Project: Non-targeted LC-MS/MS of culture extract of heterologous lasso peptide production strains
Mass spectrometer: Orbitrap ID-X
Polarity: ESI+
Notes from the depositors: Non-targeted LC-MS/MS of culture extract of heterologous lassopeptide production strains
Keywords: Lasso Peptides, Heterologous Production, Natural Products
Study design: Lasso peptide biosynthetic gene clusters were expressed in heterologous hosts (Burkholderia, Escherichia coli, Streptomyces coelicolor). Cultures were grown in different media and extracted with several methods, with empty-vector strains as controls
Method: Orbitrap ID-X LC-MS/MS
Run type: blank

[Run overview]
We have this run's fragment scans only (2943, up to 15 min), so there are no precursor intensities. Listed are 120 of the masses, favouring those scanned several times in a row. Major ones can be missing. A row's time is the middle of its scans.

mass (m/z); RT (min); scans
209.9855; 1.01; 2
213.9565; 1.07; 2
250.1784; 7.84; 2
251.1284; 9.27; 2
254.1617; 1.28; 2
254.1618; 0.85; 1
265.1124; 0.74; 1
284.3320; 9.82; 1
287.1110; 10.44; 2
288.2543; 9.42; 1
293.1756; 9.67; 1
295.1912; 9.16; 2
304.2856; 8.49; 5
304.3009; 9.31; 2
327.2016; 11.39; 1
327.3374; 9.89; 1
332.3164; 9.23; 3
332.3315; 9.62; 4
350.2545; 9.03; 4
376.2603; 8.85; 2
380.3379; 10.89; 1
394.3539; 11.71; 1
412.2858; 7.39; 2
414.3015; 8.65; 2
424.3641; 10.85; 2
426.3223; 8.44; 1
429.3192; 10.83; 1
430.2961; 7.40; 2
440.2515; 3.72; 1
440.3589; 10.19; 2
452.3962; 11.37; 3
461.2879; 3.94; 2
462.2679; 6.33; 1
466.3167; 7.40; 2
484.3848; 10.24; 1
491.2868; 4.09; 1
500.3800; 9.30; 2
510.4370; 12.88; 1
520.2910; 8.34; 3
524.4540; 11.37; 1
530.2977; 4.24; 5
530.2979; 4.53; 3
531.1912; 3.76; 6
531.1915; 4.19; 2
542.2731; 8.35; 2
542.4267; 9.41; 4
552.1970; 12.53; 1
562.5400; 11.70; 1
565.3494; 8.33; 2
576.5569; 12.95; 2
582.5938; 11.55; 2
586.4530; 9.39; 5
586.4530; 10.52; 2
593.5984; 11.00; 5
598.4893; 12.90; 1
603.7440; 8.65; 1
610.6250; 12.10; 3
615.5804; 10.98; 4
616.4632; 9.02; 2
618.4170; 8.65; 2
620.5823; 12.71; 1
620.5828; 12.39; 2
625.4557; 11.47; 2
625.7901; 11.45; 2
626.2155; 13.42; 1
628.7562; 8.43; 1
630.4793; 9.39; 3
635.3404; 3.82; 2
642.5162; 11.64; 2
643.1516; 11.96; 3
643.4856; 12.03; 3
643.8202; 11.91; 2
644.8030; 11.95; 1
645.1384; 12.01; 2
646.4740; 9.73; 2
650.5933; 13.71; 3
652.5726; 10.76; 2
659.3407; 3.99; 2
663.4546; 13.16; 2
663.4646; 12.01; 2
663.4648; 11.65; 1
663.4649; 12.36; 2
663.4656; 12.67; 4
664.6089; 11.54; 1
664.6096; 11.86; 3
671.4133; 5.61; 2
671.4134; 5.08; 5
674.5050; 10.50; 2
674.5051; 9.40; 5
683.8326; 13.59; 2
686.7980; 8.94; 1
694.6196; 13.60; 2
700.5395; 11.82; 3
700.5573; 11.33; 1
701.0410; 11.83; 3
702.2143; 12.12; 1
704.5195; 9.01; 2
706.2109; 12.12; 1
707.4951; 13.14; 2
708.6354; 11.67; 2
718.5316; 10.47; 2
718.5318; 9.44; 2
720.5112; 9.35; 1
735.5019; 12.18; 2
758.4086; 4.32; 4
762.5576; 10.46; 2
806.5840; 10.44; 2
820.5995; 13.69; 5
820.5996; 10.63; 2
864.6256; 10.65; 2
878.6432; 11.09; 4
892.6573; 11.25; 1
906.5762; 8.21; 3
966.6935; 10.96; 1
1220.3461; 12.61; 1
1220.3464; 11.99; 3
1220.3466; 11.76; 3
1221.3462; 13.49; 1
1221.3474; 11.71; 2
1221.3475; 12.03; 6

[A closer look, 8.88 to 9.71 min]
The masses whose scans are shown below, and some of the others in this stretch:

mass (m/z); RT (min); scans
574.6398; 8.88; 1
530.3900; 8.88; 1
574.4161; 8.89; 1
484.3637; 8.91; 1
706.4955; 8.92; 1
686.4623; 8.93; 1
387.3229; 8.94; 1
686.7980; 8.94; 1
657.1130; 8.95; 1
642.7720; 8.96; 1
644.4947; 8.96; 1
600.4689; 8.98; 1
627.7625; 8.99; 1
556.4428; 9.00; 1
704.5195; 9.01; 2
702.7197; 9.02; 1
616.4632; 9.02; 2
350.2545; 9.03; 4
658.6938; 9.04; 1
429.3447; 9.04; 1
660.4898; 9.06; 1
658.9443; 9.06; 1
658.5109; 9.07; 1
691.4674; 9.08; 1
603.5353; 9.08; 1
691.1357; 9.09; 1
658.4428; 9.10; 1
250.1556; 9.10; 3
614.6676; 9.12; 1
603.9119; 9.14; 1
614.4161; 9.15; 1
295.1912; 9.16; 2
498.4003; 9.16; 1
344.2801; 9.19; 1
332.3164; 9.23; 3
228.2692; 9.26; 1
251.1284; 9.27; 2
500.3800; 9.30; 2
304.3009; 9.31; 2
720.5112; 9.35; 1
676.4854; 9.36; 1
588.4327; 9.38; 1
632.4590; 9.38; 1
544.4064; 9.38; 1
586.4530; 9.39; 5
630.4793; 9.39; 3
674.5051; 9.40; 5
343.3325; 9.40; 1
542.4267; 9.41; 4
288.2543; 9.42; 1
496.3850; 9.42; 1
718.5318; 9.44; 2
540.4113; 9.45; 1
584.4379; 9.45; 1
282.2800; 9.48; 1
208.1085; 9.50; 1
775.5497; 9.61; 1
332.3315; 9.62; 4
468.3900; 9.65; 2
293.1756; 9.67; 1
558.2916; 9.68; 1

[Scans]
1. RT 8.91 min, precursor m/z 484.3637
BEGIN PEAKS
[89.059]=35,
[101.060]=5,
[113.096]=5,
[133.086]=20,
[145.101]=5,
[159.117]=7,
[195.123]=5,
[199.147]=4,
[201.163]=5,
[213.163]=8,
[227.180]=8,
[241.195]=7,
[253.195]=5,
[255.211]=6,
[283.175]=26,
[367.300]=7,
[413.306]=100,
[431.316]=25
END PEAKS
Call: C27H50NO6+; most likely C27H46O6 as [M+NH4]+. No structure assigned. Class: Steroids and steroid derivatives.
Annotated peaks:
- m/z 431.316 C27H43O4+ (2 H2O + NH3 lost)
- m/z 413.306 C27H41O3+
- m/z 367.300 C26H39O+
- m/z 255.211 C19H27+
- m/z 253.195 C19H25+
- m/z 241.195 C18H25+
- m/z 227.180 C17H23+
- m/z 213.163 C16H21+
- m/z 199.147 C15H19+
- m/z 195.123 C8H19O5+
- m/z 159.117 C12H15+
- m/z 145.101 C11H13+
- m/z 113.096 C7H13O+
- m/z 101.060 C5H9O2+
Structure candidates for C27H46O6 [M+NH4]+, most likely first:
- CC(CCCC(C)(O)C(=O)O)C1CCC2C3C(O)CC4CC(O)CCC4(C)C3CC(O)C12C: 0.18
- CC(CCC(O)C(C)C(=O)O)C1CCC2C3C(O)CC4CC(O)CCC4(C)C3CC(O)C12C: 0.17
- CC(CCC(O)C(C)C(=O)O)C1C(O)CC2C3C(O)CC4CC(O)CCC4(C)C3CCC21C: 0.05
- CC(CCCC(CO)C(=O)O)C1CCC2C3C(O)CC4CC(O)CCC4(C)C3CC(O)C12C: 0.05
- CC(CC(O)CC(C)C1CCC2C3C(O)CC4CC(O)CCC4(C)C3CC(O)C12C)C(=O)O: 0.04
- something else: 0.51

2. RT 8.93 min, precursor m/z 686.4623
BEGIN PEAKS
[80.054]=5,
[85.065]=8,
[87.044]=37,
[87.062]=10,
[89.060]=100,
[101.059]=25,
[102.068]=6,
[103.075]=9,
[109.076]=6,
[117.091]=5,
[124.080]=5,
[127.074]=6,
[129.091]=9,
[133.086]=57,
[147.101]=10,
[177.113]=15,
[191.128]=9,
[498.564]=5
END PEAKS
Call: Low-mass fragments fit 147.101 C7H15O3+, 129.091 C7H13O2+, 117.091 C6H13O2+, 109.076 C6H9N2+, 103.075 C5H11O2+, 101.059 C5H9O2+, 89.060 C4H9O2+, 87.044 C4H7O2+, 85.065 C5H9O+.

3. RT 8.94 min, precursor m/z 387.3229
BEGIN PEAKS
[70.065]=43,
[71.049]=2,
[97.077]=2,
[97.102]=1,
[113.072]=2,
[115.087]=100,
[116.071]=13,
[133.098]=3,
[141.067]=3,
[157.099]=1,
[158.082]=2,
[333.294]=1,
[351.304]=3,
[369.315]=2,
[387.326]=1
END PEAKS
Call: [M+H]+ of C21H42N2O4; a weak lead is 3-hydroxyhexadecanoyl ornithine, CCCCCCCCCCCCCC(O)CC(=O)NC(CCCN)C(=O)O or something close to it. Class: Carboxylic acids and derivatives.
Annotated peaks:
- m/z 387.326 C21H43N2O4+ precursor
- m/z 116.071 C5H10NO2+
- m/z 115.087 C5H11N2O+
- m/z 70.065 C4H8N+

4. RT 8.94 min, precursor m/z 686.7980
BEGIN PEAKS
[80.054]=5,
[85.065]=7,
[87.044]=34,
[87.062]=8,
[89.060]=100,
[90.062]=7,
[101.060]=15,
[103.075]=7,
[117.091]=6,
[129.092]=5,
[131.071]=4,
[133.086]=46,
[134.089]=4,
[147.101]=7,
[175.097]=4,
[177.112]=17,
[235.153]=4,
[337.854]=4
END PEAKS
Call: Low-mass fragments fit 147.101 C7H15O3+, 117.091 C6H13O2+, 103.075 C5H11O2+, 101.060 C5H9O2+, 89.060 C4H9O2+, 87.044 C4H7O2+, 85.065 C5H9O+.

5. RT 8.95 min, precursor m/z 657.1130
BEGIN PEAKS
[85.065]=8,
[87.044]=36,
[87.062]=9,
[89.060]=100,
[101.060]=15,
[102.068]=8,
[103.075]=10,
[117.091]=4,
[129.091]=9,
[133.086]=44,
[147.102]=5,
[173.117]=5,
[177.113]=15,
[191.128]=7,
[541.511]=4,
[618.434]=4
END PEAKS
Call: Low-mass fragments fit 129.091 C7H13O2+, 103.075 C5H11O2+, 101.060 C5H9O2+, 89.060 C4H9O2+, 87.044 C4H7O2+, 85.065 C5H9O+.

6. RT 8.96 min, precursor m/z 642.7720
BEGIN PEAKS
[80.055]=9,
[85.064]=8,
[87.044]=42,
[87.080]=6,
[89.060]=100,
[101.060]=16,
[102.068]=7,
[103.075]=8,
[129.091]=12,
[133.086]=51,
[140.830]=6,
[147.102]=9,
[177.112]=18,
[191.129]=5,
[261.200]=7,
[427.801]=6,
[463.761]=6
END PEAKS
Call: Low-mass fragments fit 129.091 C7H13O2+, 103.075 C5H11O2+, 101.060 C5H9O2+, 89.060 C4H9O2+, 87.080 C5H11O+, 87.044 C4H7O2+, 85.064 C5H9O+.

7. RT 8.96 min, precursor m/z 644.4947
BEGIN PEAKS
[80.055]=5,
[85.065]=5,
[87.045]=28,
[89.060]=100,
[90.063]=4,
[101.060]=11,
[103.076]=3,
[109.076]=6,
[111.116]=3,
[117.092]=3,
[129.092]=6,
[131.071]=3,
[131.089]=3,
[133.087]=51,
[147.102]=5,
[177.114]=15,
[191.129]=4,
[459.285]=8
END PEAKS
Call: C32H70NO11+; most likely C32H66O11 as [M+NH4]+. No structure assigned.
Annotated peaks:
- m/z 147.102 C7H15O3+
- m/z 129.092 C7H13O2+
- m/z 101.060 C5H9O2+
- m/z 89.060 C4H9O2+
- m/z 87.045 C4H7O2+
- m/z 85.065 C5H9O+
Structure candidates for C32H66O11 [M+NH4]+, most likely first:
- CCCCCCCCCCCCOCCOCCOCCOCCOCCOCCOCCOCCOCCOCCO: 0.37
- CC(C)CC(C)CC(CC(C)C)OCCOCCOCCOCCOCCOCCOCCOCCOCCOCCO: 0.06
- CCCCCCCCCCC(C)OCCOCCOCCOCCOCCOCCOCCOCCOCCOCCO (in silico): 0.04
- something else: 0.53

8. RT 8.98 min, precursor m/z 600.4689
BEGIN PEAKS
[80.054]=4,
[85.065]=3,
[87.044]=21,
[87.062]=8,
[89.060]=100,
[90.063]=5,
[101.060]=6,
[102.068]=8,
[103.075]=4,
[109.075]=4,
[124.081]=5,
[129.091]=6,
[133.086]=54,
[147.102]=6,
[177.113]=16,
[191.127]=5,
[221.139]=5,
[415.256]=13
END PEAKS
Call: [M+NH4]+ of C30H62O10; a weak lead is Polidocanol, CCCCCCCCCCCCOCCOCCOCCOCCOCCOCCOCCOCCOCCO or something close to it. Class: Organooxygen compounds.
Annotated peaks:
- m/z 221.139 C10H21O5+
- m/z 191.127 C9H19O4+
- m/z 147.102 C7H15O3+
- m/z 129.091 C7H13O2+
- m/z 101.060 C5H9O2+
- m/z 89.060 C4H9O2+
- m/z 87.044 C4H7O2+

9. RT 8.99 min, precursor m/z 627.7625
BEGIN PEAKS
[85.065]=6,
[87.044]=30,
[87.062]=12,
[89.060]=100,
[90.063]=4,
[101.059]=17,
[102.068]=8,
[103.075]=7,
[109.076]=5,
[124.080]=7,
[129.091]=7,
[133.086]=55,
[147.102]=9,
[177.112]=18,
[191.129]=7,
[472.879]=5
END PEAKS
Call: Low-mass fragments fit 147.102 C7H15O3+, 129.091 C7H13O2+, 103.075 C5H11O2+, 101.059 C5H9O2+, 89.060 C4H9O2+, 87.044 C4H7O2+, 85.065 C5H9O+.

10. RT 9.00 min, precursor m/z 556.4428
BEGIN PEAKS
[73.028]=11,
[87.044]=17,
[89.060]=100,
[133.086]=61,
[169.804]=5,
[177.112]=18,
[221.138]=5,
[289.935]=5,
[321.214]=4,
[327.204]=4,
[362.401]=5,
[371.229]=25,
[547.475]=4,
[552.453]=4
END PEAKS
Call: Likely Octaethylene glycol monododecyl ether, CCCCCCCCCCCCOCCOCCOCCOCCOCCOCCOCCOCCO or a close isomer (C28H58O9, [M+NH4]+). Class: Organooxygen compounds.
Annotated peaks:
- m/z 221.138 C10H21O5+
- m/z 89.060 C4H9O2+
- m/z 87.044 C4H7O2+
- m/z 73.028 C3H5O2+

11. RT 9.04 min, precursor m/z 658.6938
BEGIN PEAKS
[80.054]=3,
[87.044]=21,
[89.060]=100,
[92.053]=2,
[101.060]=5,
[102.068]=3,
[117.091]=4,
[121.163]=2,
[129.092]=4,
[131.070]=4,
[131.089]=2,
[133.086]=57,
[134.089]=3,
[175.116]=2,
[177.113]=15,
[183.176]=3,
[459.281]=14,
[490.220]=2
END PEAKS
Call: Low-mass fragments fit 101.060 C5H9O2+, 89.060 C4H9O2+, 87.044 C4H7O2+.

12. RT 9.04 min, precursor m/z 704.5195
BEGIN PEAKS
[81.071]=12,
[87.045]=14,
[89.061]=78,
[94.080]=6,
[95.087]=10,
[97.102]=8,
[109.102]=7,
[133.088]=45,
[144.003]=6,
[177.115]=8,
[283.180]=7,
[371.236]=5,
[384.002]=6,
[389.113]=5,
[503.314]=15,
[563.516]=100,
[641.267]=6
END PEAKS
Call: Best ion formula, uncertain: C34H74NO13+. A better scan would help confirm this.

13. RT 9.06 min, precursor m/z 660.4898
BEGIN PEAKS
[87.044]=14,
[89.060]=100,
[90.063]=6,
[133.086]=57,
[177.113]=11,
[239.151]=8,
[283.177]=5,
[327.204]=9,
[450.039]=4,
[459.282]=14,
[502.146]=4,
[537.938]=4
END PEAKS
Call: C32H70NO12+; most likely C32H66O12 as [M+NH4]+. No structure assigned. Class: Organooxygen compounds.
Annotated peaks:
- m/z 89.060 C4H9O2+
- m/z 87.044 C4H7O2+

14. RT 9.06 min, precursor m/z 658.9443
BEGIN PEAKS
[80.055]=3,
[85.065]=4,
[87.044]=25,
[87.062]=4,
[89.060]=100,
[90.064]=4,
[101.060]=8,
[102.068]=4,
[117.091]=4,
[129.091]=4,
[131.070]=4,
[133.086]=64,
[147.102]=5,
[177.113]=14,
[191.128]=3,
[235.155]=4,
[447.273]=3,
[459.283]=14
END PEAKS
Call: Low-mass fragments fit 147.102 C7H15O3+, 101.060 C5H9O2+, 89.060 C4H9O2+, 87.044 C4H7O2+.

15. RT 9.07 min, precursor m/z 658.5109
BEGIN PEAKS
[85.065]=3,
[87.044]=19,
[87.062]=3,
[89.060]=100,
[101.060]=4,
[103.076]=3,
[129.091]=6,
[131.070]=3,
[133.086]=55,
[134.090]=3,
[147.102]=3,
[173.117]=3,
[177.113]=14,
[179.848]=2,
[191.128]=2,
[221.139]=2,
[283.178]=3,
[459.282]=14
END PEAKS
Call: C33H72NO11+; most likely C33H68O11 as [M+NH4]+. No structure assigned. Class: Organooxygen compounds.
Annotated peaks:
- m/z 129.091 C7H13O2+
- m/z 89.060 C4H9O2+
- m/z 87.044 C4H7O2+
Structure candidates for C33H68O11 [M+NH4]+, most likely first:
- C13-Alcohol-10-ethoxylate, CCCCCCCCCCCCCOCCOCCOCCOCCOCCOCCOCCOCCOCCOCCO: 0.23
- CCCCCCCCCCCC(C)OCCOCCOCCOCCOCCOCCOCCOCCOCCOCCO: 0.20
- CC(C)CCCCCCCCCCOCCOCCOCCOCCOCCOCCOCCOCCOCCOCCO: 0.05
- something else: 0.52

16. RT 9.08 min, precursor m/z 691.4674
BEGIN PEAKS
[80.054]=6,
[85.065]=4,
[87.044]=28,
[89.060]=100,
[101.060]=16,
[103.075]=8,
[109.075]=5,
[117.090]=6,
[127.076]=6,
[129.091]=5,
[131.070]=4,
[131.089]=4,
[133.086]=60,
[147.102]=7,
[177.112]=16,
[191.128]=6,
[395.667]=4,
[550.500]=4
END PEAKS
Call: Low-mass fragments fit 127.076 C7H11O2+, 117.090 C6H13O2+, 103.075 C5H11O2+, 101.060 C5H9O2+, 89.060 C4H9O2+, 87.044 C4H7O2+.

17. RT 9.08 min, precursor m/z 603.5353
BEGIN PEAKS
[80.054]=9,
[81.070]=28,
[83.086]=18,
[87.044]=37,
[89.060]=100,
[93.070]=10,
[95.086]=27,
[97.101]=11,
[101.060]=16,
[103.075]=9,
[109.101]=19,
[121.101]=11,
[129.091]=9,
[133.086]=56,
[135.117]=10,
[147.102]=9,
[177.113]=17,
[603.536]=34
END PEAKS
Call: Best ion formula, uncertain: C39H71O4+. This spectrum alone may not be enough to confirm it.
Annotated peaks:
- m/z 603.536 C39H71O4+ precursor
- m/z 147.102 C7H15O3+
- m/z 135.117 C10H15+
- m/z 129.091 C7H13O2+
- m/z 121.101 C9H13+
- m/z 109.101 C8H13+
- m/z 103.075 C5H11O2+
- m/z 101.060 C5H9O2+
- m/z 97.101 C7H13+
- m/z 95.086 C7H11+
- m/z 93.070 C7H9+
- m/z 87.044 C4H7O2+
- m/z 83.086 C6H11+
- m/z 81.070 C6H9+

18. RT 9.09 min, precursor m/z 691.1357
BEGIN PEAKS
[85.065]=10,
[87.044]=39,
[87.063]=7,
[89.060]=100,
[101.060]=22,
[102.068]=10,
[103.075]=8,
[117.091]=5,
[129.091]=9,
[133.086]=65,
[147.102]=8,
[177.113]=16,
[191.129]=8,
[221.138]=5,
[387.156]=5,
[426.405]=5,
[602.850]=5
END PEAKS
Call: Low-mass fragments fit 147.102 C7H15O3+, 129.091 C7H13O2+, 103.075 C5H11O2+, 101.060 C5H9O2+, 89.060 C4H9O2+, 87.044 C4H7O2+, 85.065 C5H9O+. Tentative formulas, best first: C21H32N4O20P+ 0.09.

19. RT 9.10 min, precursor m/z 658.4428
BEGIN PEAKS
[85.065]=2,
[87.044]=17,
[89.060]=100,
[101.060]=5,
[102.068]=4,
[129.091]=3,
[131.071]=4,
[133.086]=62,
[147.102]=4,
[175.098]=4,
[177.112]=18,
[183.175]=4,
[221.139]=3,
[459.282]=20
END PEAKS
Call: Probably PE 28:0, C33H66NO8P, as [M+Na]+. Another ion of the same compound would help confirm this.
Annotated peaks:
- m/z 183.175 C12H23O+
- m/z 147.102 C7H15O3+
- m/z 101.060 C5H9O2+
- m/z 87.044 C4H7O2+

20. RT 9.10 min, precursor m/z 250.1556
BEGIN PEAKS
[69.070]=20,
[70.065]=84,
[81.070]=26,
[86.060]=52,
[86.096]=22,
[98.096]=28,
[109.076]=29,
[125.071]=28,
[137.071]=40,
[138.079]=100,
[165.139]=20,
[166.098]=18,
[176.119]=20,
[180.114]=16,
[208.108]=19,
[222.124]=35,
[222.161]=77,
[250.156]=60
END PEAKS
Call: Best ion formula, uncertain: C13H20N3O2+.
Annotated peaks:
- m/z 250.156 C13H20N3O2+ precursor
- m/z 222.124 C11H16N3O2+ (C2H4 lost)
- m/z 208.108 C10H14N3O2+ (C3H6 lost)
- m/z 180.114 C9H14N3O+ (C4H6O lost)
- m/z 176.119 C10H14N3+ (C3H6O2 lost)
- m/z 166.098 C8H12N3O+ (C5H8O lost)
- m/z 165.139 C10H17N2+ (C3H3NO2 lost)
- m/z 138.079 C7H10N2O+•
- m/z 137.071 C7H9N2O+
- m/z 125.071 C6H9N2O+
- m/z 109.076 C6H9N2+
- m/z 98.096 C6H12N+
- m/z 86.096 C5H12N+
- m/z 86.060 C4H8NO+
- m/z 81.070 C6H9+
- m/z 70.065 C4H8N+
- m/z 69.070 C5H9+

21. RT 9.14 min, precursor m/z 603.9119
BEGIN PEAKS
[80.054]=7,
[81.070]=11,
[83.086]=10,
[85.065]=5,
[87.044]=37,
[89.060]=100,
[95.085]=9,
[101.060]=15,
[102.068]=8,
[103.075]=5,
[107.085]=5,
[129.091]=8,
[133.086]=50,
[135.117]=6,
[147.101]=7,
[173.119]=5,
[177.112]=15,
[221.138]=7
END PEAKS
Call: Low-mass fragments fit 129.091 C7H13O2+, 107.085 C8H11+, 103.075 C5H11O2+, 101.060 C5H9O2+, 95.085 C7H11+, 89.060 C4H9O2+, 87.044 C4H7O2+, 83.086 C6H11+, 81.070 C6H9+.

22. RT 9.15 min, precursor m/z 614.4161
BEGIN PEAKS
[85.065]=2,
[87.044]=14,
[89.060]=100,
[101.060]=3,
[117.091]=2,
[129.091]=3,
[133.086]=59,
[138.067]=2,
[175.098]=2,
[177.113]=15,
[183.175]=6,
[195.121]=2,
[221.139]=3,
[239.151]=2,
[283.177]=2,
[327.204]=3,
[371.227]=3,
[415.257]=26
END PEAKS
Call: Low-mass fragments fit 89.060 C4H9O2+, 87.044 C4H7O2+.

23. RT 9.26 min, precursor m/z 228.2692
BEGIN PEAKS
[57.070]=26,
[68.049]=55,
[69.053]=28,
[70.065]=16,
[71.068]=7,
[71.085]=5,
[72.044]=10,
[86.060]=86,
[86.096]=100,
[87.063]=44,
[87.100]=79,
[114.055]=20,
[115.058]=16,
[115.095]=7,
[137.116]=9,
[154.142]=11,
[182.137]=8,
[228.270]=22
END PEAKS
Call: Ion formula C15H34N+; adduct and structure open. Some main peaks are unassigned, so the spectrum may be mixed.

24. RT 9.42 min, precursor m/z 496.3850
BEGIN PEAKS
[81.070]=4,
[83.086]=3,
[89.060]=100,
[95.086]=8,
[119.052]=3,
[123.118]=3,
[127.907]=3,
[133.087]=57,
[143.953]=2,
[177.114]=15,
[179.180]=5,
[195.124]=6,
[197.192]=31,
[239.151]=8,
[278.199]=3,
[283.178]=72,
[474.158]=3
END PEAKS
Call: Best ion formula, uncertain: C25H54NO8+. This spectrum alone may not be enough to confirm it.
Annotated peaks:
- m/z 195.124 C8H19O5+
- m/z 179.180 C13H23+
- m/z 95.086 C7H11+
- m/z 89.060 C4H9O2+
- m/z 81.070 C6H9+
Structure candidates for C25H50O8 [M+NH4]+, most likely first:
- CCCCCCCCCCCCOCCOCCOCCOCCOCCOCC(=O)OC: 0.32
- something else: 0.68

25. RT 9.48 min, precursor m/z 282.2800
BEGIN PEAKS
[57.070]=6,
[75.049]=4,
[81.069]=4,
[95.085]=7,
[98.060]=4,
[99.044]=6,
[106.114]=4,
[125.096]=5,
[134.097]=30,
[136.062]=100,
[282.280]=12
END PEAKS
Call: Best ion formula, uncertain: C18H36NO+. Some main peaks are unassigned, so the spectrum may be mixed.

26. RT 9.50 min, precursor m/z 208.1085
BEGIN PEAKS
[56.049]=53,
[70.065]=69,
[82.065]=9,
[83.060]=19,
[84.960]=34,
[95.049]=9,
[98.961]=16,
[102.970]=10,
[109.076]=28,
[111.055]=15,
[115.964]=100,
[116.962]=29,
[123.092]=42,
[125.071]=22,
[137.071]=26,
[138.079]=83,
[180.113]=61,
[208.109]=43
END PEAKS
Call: Best ion formula, uncertain: C10H14N3O2+.
Annotated peaks:
- m/z 208.109 C10H14N3O2+ precursor
- m/z 180.113 C9H14N3O+ (CO lost)
- m/z 138.079 C7H10N2O+•
- m/z 137.071 C7H9N2O+ (C3H5NO lost)
- m/z 125.071 C6H9N2O+ (C4H5NO lost)
- m/z 123.092 C7H11N2+ (C3H3NO2 lost)
- m/z 111.055 C5H7N2O+ (C5H7NO lost)
- m/z 109.076 C6H9N2+ (C4H5NO2 lost)
- m/z 95.049 C6H7O+
- m/z 83.060 C4H7N2+
- m/z 82.065 C5H8N+
- m/z 70.065 C4H8N+
- m/z 56.049 C3H6N+

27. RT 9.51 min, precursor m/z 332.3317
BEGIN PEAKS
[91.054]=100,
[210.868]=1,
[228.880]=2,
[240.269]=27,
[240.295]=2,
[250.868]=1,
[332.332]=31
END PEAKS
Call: Ion formula C23H42N+; adduct and structure open. Class: Benzene and substituted derivatives.
Annotated peaks:
- m/z 332.332 C23H42N+ precursor
- m/z 240.269 C16H34N+ (C7H8 lost)
- m/z 91.054 C7H7+

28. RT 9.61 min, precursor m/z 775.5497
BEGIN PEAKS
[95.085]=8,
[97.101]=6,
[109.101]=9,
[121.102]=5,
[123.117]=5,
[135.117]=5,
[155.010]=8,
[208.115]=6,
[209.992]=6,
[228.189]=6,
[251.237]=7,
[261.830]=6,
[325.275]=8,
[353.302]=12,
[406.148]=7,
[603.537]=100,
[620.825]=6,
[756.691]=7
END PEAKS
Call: Ion formula C42H80O10P+; adduct and structure open.

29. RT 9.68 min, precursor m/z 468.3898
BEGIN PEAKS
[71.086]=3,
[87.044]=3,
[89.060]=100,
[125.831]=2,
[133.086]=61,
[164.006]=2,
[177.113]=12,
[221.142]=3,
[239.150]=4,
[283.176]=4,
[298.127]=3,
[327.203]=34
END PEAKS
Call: C24H54NO7+; most likely C24H50O7 as [M+NH4]+. No structure assigned.
Annotated peaks:
- m/z 239.150 C10H23O6+
Structure candidates for C24H50O7 [M+NH4]+, most likely first:
- Hexaethylene glycol monododecyl ether, CCCCCCCCCCCCOCCOCCOCCOCCOCCOCCO: 0.09
- CCCCCCCCCCC(C)OCCOCCOCCOCCOCCOCCO (in silico): 0.05
- CCCCCCCC(CCCC)OCCOCCOCCOCCOCCOCCO: 0.04
- something else: 0.82

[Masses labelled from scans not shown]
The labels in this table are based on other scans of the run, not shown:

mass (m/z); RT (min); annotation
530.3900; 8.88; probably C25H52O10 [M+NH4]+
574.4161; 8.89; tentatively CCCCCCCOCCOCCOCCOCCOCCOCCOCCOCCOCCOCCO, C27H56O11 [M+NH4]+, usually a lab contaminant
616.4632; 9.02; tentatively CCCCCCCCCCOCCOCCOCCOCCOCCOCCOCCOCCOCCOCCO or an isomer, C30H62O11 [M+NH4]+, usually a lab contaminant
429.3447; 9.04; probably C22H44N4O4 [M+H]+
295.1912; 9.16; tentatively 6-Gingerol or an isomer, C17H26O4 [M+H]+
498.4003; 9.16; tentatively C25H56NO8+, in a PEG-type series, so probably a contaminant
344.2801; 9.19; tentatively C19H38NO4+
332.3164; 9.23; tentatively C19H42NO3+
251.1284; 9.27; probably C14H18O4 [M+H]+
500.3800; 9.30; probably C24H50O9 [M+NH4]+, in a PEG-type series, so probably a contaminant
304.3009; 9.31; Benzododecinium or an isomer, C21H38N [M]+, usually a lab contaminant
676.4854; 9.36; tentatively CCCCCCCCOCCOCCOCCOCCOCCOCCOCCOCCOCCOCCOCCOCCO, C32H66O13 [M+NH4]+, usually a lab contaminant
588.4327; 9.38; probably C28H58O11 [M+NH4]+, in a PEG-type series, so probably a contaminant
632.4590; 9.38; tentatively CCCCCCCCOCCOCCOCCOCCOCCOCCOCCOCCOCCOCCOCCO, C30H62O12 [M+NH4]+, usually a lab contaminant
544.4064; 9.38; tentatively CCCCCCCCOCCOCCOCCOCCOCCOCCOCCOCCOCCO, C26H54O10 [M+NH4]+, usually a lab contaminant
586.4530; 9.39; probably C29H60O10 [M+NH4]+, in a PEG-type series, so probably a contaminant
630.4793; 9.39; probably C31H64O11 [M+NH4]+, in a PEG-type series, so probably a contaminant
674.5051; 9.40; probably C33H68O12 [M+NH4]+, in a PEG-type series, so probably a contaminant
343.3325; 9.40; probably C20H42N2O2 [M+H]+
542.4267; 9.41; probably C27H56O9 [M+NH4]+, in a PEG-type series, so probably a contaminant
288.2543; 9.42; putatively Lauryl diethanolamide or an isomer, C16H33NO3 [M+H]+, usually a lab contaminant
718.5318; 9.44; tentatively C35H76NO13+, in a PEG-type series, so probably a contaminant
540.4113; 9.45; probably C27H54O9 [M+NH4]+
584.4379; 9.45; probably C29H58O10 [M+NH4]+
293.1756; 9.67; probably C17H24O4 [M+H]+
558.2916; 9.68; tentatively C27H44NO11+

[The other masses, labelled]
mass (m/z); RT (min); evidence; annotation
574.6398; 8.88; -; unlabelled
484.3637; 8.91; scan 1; probably C27H46O6 [M+NH4]+
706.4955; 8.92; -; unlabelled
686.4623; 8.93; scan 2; unlabelled
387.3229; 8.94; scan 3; tentatively 3-hydroxyhexadecanoyl ornithine or an isomer, C21H42N2O4 [M+H]+
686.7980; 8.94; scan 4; unlabelled
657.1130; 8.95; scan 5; unlabelled
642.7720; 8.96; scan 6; unlabelled
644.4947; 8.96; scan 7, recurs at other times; probably C32H66O11 [M+NH4]+ (perhaps background, or a peak's tail)
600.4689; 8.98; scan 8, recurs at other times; tentatively Polidocanol or an isomer, C30H62O10 [M+NH4]+, usually a lab contaminant (perhaps background, or a peak's tail)
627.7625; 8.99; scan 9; unlabelled
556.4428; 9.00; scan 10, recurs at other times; likely Octaethylene glycol monododecyl ether or an isomer, C28H58O9 [M+NH4]+, usually a lab contaminant (perhaps background, or a peak's tail)
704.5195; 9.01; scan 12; tentatively C34H74NO13+
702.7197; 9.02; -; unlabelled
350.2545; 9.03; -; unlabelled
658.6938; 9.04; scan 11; unlabelled
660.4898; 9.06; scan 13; probably C32H66O12 [M+NH4]+
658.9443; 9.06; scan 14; unlabelled
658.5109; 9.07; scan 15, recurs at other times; probably C33H68O11 [M+NH4]+ (perhaps background, or a peak's tail)
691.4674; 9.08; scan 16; unlabelled
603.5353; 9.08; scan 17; tentatively C39H71O4+
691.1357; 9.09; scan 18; unlabelled
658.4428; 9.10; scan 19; likely PE 28:0, C33H66NO8P [M+Na]+
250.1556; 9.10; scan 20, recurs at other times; tentatively C13H20N3O2+ (perhaps background, or a peak's tail)
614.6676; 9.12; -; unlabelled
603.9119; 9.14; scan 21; unlabelled
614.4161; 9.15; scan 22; unlabelled
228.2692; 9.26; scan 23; probably C15H34N+ (the spectrum may be mixed)
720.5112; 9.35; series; likely an ethoxylated polymer, in a series 44.026 Da apart in neutral mass
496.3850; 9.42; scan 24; tentatively C25H54NO8+
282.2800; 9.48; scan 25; tentatively C18H36NO+ (the spectrum may be mixed)
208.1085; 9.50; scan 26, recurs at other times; tentatively C10H14N3O2+ (perhaps background, or a peak's tail)
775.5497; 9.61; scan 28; probably C42H80O10P+
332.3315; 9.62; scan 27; C23H42N+
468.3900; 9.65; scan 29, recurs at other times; probably C24H50O7 [M+NH4]+ (perhaps background, or a peak's tail)